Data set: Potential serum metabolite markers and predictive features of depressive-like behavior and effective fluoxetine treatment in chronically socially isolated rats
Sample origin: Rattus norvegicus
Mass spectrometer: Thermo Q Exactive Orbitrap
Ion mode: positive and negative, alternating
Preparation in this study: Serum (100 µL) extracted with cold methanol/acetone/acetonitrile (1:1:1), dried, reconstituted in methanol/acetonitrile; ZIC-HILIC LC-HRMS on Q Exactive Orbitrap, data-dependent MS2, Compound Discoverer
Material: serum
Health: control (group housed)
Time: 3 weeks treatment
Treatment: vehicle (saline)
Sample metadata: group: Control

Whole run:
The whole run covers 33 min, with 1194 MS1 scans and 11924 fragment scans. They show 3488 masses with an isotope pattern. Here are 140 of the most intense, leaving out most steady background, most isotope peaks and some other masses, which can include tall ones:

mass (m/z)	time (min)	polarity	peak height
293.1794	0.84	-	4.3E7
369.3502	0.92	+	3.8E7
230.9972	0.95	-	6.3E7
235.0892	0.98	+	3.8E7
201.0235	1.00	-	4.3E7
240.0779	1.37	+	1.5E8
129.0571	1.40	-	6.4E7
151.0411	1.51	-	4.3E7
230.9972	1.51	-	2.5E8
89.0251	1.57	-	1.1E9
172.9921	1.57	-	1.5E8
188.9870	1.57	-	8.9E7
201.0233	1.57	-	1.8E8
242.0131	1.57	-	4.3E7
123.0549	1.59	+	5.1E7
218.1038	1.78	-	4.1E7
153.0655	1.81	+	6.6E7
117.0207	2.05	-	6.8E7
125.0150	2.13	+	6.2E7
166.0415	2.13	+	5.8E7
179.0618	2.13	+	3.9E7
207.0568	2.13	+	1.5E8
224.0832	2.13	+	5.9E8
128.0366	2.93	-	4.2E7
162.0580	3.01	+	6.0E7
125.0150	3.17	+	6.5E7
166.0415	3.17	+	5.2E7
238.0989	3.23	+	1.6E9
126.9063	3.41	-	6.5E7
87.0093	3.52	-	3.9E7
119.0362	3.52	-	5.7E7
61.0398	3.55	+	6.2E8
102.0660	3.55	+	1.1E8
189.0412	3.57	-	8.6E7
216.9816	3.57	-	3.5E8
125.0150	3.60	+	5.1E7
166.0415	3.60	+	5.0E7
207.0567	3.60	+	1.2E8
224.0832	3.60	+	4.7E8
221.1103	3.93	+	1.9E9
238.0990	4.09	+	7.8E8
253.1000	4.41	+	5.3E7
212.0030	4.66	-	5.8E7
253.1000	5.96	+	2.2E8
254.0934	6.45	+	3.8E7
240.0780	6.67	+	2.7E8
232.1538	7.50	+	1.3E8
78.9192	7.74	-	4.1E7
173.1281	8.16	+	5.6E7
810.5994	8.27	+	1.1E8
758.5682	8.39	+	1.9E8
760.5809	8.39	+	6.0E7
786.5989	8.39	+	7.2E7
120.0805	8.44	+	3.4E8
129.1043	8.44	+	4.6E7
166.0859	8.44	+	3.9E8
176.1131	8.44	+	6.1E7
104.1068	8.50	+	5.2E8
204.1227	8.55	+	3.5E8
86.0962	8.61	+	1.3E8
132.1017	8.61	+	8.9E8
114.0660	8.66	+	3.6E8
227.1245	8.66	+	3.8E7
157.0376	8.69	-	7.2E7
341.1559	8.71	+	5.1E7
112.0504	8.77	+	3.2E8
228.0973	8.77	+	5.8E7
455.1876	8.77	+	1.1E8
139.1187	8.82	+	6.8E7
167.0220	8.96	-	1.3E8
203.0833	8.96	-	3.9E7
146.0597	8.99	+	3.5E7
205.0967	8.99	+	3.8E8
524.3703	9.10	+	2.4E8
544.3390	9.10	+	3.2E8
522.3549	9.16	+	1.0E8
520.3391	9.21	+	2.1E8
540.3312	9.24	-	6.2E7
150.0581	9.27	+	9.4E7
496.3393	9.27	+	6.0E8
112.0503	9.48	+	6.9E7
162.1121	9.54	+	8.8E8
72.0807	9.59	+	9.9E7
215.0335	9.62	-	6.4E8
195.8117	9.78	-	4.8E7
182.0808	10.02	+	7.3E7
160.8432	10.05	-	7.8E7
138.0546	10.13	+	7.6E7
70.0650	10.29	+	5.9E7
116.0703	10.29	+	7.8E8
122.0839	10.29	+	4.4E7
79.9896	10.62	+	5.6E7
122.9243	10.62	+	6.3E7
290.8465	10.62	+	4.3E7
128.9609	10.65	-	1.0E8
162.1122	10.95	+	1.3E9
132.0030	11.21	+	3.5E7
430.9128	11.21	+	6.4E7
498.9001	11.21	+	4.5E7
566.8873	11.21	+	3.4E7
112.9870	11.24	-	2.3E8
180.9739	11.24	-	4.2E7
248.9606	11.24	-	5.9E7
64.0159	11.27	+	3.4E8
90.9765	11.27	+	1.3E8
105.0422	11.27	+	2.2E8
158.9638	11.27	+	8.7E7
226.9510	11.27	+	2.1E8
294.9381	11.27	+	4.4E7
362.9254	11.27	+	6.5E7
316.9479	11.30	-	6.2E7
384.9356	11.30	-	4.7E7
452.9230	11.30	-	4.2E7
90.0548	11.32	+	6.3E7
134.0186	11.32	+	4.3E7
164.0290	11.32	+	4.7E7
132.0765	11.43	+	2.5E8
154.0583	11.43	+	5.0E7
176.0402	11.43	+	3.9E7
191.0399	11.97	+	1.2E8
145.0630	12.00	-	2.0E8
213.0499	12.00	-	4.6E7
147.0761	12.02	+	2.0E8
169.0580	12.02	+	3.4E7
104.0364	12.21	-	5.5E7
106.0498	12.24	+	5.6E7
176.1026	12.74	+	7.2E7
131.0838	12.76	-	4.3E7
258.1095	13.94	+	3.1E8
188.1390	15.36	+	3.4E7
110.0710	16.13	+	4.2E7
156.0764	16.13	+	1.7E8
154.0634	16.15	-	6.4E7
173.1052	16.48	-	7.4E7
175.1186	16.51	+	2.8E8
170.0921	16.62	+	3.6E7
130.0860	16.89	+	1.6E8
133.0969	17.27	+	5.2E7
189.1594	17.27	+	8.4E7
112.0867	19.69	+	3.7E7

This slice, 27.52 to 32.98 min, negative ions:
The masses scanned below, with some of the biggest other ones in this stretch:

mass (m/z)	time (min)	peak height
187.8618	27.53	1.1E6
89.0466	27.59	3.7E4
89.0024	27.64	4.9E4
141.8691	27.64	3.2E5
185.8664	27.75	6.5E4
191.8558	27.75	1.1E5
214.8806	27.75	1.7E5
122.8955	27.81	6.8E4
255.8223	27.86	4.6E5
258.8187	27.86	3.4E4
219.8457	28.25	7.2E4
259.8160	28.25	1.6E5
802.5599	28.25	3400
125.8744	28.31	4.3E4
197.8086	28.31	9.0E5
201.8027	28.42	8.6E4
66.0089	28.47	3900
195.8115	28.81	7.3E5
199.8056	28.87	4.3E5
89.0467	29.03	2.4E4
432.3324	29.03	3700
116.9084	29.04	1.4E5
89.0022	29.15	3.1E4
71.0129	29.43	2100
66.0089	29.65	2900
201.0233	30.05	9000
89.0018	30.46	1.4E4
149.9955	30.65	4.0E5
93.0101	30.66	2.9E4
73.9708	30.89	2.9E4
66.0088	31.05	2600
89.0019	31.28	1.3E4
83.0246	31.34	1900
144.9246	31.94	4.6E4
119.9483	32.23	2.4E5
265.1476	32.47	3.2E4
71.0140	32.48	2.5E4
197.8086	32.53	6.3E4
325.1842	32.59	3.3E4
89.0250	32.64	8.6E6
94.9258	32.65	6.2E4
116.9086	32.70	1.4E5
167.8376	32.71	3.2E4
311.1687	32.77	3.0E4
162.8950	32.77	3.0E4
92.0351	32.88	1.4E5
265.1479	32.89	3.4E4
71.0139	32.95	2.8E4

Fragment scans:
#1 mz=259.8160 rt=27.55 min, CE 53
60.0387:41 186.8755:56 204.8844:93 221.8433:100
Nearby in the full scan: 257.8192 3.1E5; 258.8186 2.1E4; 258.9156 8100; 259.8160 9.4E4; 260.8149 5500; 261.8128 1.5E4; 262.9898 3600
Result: Reads as inorganic or metal-containing ion. This scan alone may not settle the call.

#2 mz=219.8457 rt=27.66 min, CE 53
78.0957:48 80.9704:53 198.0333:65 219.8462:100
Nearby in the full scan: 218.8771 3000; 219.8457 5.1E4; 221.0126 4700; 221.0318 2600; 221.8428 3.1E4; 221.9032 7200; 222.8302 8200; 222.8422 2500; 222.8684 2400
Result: Reads as inorganic or metal-containing ion. This scan alone may not settle the call.

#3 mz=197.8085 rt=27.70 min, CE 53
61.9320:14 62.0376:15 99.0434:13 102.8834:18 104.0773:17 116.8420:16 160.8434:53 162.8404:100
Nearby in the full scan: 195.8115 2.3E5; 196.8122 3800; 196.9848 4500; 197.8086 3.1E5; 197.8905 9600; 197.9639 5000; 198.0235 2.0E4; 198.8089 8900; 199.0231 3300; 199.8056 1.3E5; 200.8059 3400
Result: Reads as inorganic or metal-containing ion.

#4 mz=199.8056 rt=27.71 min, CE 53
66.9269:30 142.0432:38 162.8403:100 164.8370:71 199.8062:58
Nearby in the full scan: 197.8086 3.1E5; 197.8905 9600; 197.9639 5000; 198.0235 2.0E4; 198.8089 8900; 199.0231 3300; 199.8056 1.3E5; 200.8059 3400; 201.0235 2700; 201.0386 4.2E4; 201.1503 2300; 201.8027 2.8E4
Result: Reads as inorganic or metal-containing ion.

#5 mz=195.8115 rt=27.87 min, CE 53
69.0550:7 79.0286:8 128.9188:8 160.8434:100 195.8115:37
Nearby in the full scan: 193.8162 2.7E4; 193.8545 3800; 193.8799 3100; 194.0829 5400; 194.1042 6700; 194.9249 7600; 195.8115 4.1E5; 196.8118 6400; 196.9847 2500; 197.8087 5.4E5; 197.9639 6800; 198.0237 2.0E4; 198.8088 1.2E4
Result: Reads as inorganic or metal-containing ion.

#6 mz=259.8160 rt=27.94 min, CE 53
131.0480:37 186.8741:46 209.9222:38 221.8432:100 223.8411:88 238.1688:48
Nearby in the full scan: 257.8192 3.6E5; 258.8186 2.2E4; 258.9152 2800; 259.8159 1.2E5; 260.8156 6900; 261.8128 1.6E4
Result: Reads as inorganic or metal-containing ion.

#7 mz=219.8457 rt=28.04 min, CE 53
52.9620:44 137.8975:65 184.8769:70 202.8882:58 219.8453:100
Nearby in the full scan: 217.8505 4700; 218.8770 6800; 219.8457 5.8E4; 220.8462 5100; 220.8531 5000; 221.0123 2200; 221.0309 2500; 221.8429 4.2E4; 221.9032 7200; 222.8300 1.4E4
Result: Reads as inorganic or metal-containing ion.

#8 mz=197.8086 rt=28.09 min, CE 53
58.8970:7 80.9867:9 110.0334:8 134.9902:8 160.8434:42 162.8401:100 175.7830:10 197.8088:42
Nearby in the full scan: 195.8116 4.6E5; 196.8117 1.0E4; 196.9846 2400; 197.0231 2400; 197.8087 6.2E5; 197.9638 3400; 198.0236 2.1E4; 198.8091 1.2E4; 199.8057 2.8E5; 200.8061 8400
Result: Reads as inorganic or metal-containing ion.

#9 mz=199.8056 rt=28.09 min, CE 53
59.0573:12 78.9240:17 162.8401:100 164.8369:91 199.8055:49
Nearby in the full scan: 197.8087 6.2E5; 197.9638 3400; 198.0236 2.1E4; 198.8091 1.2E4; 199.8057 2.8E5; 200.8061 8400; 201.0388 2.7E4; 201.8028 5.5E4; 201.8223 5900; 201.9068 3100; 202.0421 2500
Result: Reads as inorganic or metal-containing ion.

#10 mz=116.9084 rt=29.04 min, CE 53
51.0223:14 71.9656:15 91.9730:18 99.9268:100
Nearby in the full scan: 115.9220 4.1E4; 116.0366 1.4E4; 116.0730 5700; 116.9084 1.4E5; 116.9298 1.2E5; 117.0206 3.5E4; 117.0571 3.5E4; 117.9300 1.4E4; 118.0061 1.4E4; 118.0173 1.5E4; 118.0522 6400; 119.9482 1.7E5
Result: Reads as inorganic or metal-containing ion. The spectrum may be mixed.

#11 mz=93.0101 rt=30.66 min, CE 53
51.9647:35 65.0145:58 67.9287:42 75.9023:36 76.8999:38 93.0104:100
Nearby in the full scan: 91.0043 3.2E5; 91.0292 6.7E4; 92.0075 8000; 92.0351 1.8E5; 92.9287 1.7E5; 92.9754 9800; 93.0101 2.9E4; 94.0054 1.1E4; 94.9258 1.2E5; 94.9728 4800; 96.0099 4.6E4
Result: Reads as inorganic or metal-containing ion. The spectrum may be mixed.

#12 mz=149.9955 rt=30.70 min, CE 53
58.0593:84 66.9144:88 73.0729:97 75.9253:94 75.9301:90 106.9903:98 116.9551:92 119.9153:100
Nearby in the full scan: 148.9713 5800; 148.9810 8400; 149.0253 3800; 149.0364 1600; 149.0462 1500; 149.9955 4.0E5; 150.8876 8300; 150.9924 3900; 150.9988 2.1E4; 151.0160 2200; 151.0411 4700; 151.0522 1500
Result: Reads as inorganic or metal-containing ion.

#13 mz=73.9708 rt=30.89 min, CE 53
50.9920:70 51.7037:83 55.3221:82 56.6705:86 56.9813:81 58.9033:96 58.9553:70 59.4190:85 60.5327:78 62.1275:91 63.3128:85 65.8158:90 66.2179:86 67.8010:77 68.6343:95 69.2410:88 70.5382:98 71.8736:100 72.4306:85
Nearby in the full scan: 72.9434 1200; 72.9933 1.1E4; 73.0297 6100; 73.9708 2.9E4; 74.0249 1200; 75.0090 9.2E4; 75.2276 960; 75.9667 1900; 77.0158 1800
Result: Reads as inorganic or metal-containing ion.

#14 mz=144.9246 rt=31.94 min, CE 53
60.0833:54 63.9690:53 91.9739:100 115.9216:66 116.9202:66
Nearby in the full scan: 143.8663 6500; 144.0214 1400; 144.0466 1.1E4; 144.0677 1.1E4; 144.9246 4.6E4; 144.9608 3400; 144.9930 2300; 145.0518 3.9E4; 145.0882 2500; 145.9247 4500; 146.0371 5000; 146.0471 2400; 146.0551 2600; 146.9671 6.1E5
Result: Reads as inorganic or metal-containing ion. The spectrum may be mixed.

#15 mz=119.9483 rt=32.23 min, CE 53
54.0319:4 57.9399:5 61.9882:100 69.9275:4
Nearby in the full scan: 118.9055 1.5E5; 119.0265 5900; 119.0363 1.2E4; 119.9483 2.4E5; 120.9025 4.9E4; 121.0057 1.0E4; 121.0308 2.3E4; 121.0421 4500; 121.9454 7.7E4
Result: Reads as inorganic or metal-containing ion.

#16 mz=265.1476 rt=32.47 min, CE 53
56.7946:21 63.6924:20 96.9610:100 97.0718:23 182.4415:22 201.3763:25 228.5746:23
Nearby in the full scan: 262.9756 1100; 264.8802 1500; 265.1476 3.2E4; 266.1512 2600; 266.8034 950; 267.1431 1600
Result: Best ion formula, uncertain: C12H25O4S-. This scan alone may not settle the call. Much of the strong signal is not assigned to this ion.

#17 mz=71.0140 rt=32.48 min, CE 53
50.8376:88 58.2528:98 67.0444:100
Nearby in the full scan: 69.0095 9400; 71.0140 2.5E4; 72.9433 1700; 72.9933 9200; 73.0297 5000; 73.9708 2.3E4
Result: Best ion formula, uncertain: C3H3O2-. Another ion of the same compound would help confirm this. Much of the strong signal is not assigned to this ion.

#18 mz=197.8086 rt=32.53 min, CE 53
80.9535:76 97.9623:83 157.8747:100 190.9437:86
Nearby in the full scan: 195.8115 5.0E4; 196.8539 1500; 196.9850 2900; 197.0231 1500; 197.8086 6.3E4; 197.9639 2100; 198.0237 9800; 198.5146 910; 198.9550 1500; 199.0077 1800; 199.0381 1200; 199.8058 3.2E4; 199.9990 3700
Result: Reads as inorganic or metal-containing ion.

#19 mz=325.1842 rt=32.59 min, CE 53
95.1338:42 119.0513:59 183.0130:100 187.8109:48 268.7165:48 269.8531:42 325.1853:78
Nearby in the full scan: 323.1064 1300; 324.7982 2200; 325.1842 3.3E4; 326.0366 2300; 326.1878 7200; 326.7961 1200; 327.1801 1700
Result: Best ion formula, uncertain: C18H29O3S-. This scan alone may not settle the call.

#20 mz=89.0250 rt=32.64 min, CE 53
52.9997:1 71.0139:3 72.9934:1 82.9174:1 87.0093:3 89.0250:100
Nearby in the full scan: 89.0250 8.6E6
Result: C3H5O3-; most likely C3H6O3 as [M-H]-. No structure assigned.

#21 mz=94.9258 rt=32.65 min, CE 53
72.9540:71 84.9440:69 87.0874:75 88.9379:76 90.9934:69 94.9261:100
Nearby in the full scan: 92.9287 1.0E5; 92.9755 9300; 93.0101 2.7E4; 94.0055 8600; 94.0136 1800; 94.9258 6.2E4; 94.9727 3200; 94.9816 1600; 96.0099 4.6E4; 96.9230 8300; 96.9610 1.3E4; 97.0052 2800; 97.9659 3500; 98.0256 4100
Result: Reads as inorganic or metal-containing ion.

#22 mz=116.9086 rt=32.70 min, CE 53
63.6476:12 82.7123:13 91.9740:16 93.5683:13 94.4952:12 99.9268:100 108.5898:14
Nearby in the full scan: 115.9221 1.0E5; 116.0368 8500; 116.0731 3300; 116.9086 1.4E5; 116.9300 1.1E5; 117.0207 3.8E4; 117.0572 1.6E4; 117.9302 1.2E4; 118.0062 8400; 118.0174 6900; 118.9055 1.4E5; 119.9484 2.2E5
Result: Reads as inorganic or metal-containing ion. This scan alone may not settle the call. The spectrum may be mixed.

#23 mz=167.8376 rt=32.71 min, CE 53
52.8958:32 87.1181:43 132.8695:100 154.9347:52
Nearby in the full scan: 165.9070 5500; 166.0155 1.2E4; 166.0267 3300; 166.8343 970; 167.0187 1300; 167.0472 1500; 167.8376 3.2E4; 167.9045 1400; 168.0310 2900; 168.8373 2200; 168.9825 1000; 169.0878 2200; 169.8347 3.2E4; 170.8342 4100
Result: Reads as inorganic or metal-containing ion.

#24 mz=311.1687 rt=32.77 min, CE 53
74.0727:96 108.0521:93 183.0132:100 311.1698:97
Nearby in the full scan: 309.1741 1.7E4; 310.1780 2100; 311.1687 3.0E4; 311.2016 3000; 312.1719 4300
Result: The ion is C17H27O3S-. This scan alone may not settle the call.

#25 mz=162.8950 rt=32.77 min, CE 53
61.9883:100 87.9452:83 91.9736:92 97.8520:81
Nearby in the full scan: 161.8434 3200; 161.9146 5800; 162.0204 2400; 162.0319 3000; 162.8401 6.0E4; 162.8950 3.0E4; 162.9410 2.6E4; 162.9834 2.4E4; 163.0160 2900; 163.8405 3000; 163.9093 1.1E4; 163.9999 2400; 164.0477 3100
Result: Reads as inorganic or metal-containing ion. The spectrum may be mixed.

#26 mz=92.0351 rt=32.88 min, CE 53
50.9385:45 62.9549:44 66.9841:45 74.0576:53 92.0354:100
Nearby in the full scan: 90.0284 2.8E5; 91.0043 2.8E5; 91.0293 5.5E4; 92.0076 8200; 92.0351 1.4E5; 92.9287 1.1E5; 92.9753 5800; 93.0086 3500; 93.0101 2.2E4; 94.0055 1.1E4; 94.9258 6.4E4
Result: Best ion formula, uncertain: C2H6NO3-. Much of the strong signal is not assigned to this ion.

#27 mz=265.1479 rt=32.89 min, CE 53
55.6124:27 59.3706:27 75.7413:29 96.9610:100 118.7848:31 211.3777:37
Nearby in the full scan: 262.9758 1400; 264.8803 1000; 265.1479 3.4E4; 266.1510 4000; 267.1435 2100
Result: Best ion formula, uncertain: C12H25O4S-. This scan alone may not settle the call. Much of the strong signal is not assigned to this ion.

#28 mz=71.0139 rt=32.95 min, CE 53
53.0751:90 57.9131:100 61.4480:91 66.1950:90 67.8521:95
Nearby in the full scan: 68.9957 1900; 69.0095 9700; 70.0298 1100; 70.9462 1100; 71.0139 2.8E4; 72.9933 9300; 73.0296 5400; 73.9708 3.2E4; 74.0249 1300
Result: Best ion formula, uncertain: C3H3O2-. Another ion of the same compound would help confirm this. Much of the strong signal is not assigned to this ion.

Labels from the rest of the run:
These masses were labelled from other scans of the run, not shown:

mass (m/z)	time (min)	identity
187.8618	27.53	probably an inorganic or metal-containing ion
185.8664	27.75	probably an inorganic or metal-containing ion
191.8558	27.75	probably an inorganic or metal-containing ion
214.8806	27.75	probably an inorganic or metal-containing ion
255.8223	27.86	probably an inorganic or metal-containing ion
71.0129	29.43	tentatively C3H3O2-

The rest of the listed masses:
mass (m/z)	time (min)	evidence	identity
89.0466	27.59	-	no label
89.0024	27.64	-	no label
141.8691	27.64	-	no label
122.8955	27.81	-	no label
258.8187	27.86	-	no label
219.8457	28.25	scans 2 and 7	probably an inorganic or metal-containing ion
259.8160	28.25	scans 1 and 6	probably an inorganic or metal-containing ion
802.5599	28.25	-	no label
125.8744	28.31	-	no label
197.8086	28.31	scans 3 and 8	probably an inorganic or metal-containing ion
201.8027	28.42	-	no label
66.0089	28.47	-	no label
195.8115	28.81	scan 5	probably an inorganic or metal-containing ion
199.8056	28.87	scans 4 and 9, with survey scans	probably an isotope peak of 197.8086
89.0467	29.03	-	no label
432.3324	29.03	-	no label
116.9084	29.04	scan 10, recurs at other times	probably an inorganic or metal-containing ion (perhaps background, or a peak's tail)
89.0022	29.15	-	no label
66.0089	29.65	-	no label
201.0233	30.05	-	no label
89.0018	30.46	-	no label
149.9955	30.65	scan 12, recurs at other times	probably an inorganic or metal-containing ion (perhaps background, or a peak's tail)
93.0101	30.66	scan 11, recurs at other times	probably an inorganic or metal-containing ion (perhaps background, or a peak's tail)
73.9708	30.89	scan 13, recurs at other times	probably an inorganic or metal-containing ion (perhaps background, or a peak's tail)
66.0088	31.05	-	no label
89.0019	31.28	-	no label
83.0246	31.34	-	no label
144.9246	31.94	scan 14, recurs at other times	probably an inorganic or metal-containing ion (perhaps background, or a peak's tail)
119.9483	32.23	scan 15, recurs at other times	probably an inorganic or metal-containing ion (perhaps background, or a peak's tail)
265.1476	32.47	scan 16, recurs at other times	tentatively C12H25O4S- (the spectrum may be mixed) (perhaps background, or a peak's tail)
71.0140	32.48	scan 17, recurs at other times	tentatively C3H3O2- (the spectrum may be mixed) (perhaps background, or a peak's tail)
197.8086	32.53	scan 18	probably an inorganic or metal-containing ion
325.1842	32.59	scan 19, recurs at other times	tentatively C18H29O3S- (perhaps background, or a peak's tail)
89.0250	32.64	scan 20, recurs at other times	probably C3H6O3 [M-H]- (perhaps background, or a peak's tail)
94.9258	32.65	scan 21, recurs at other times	probably an inorganic or metal-containing ion (perhaps background, or a peak's tail)
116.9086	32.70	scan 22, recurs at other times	probably an inorganic or metal-containing ion (perhaps background, or a peak's tail)
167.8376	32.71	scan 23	probably an inorganic or metal-containing ion
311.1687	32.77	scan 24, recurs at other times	probably C17H27O3S- (perhaps background, or a peak's tail)
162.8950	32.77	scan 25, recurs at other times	probably an inorganic or metal-containing ion (perhaps background, or a peak's tail)
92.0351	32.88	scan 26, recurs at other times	tentatively C2H6NO3- (the spectrum may be mixed) (perhaps background, or a peak's tail)
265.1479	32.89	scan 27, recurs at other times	tentatively C12H25O4S- (the spectrum may be mixed) (perhaps background, or a peak's tail)
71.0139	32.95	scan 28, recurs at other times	tentatively C3H3O2- (the spectrum may be mixed) (perhaps background, or a peak's tail)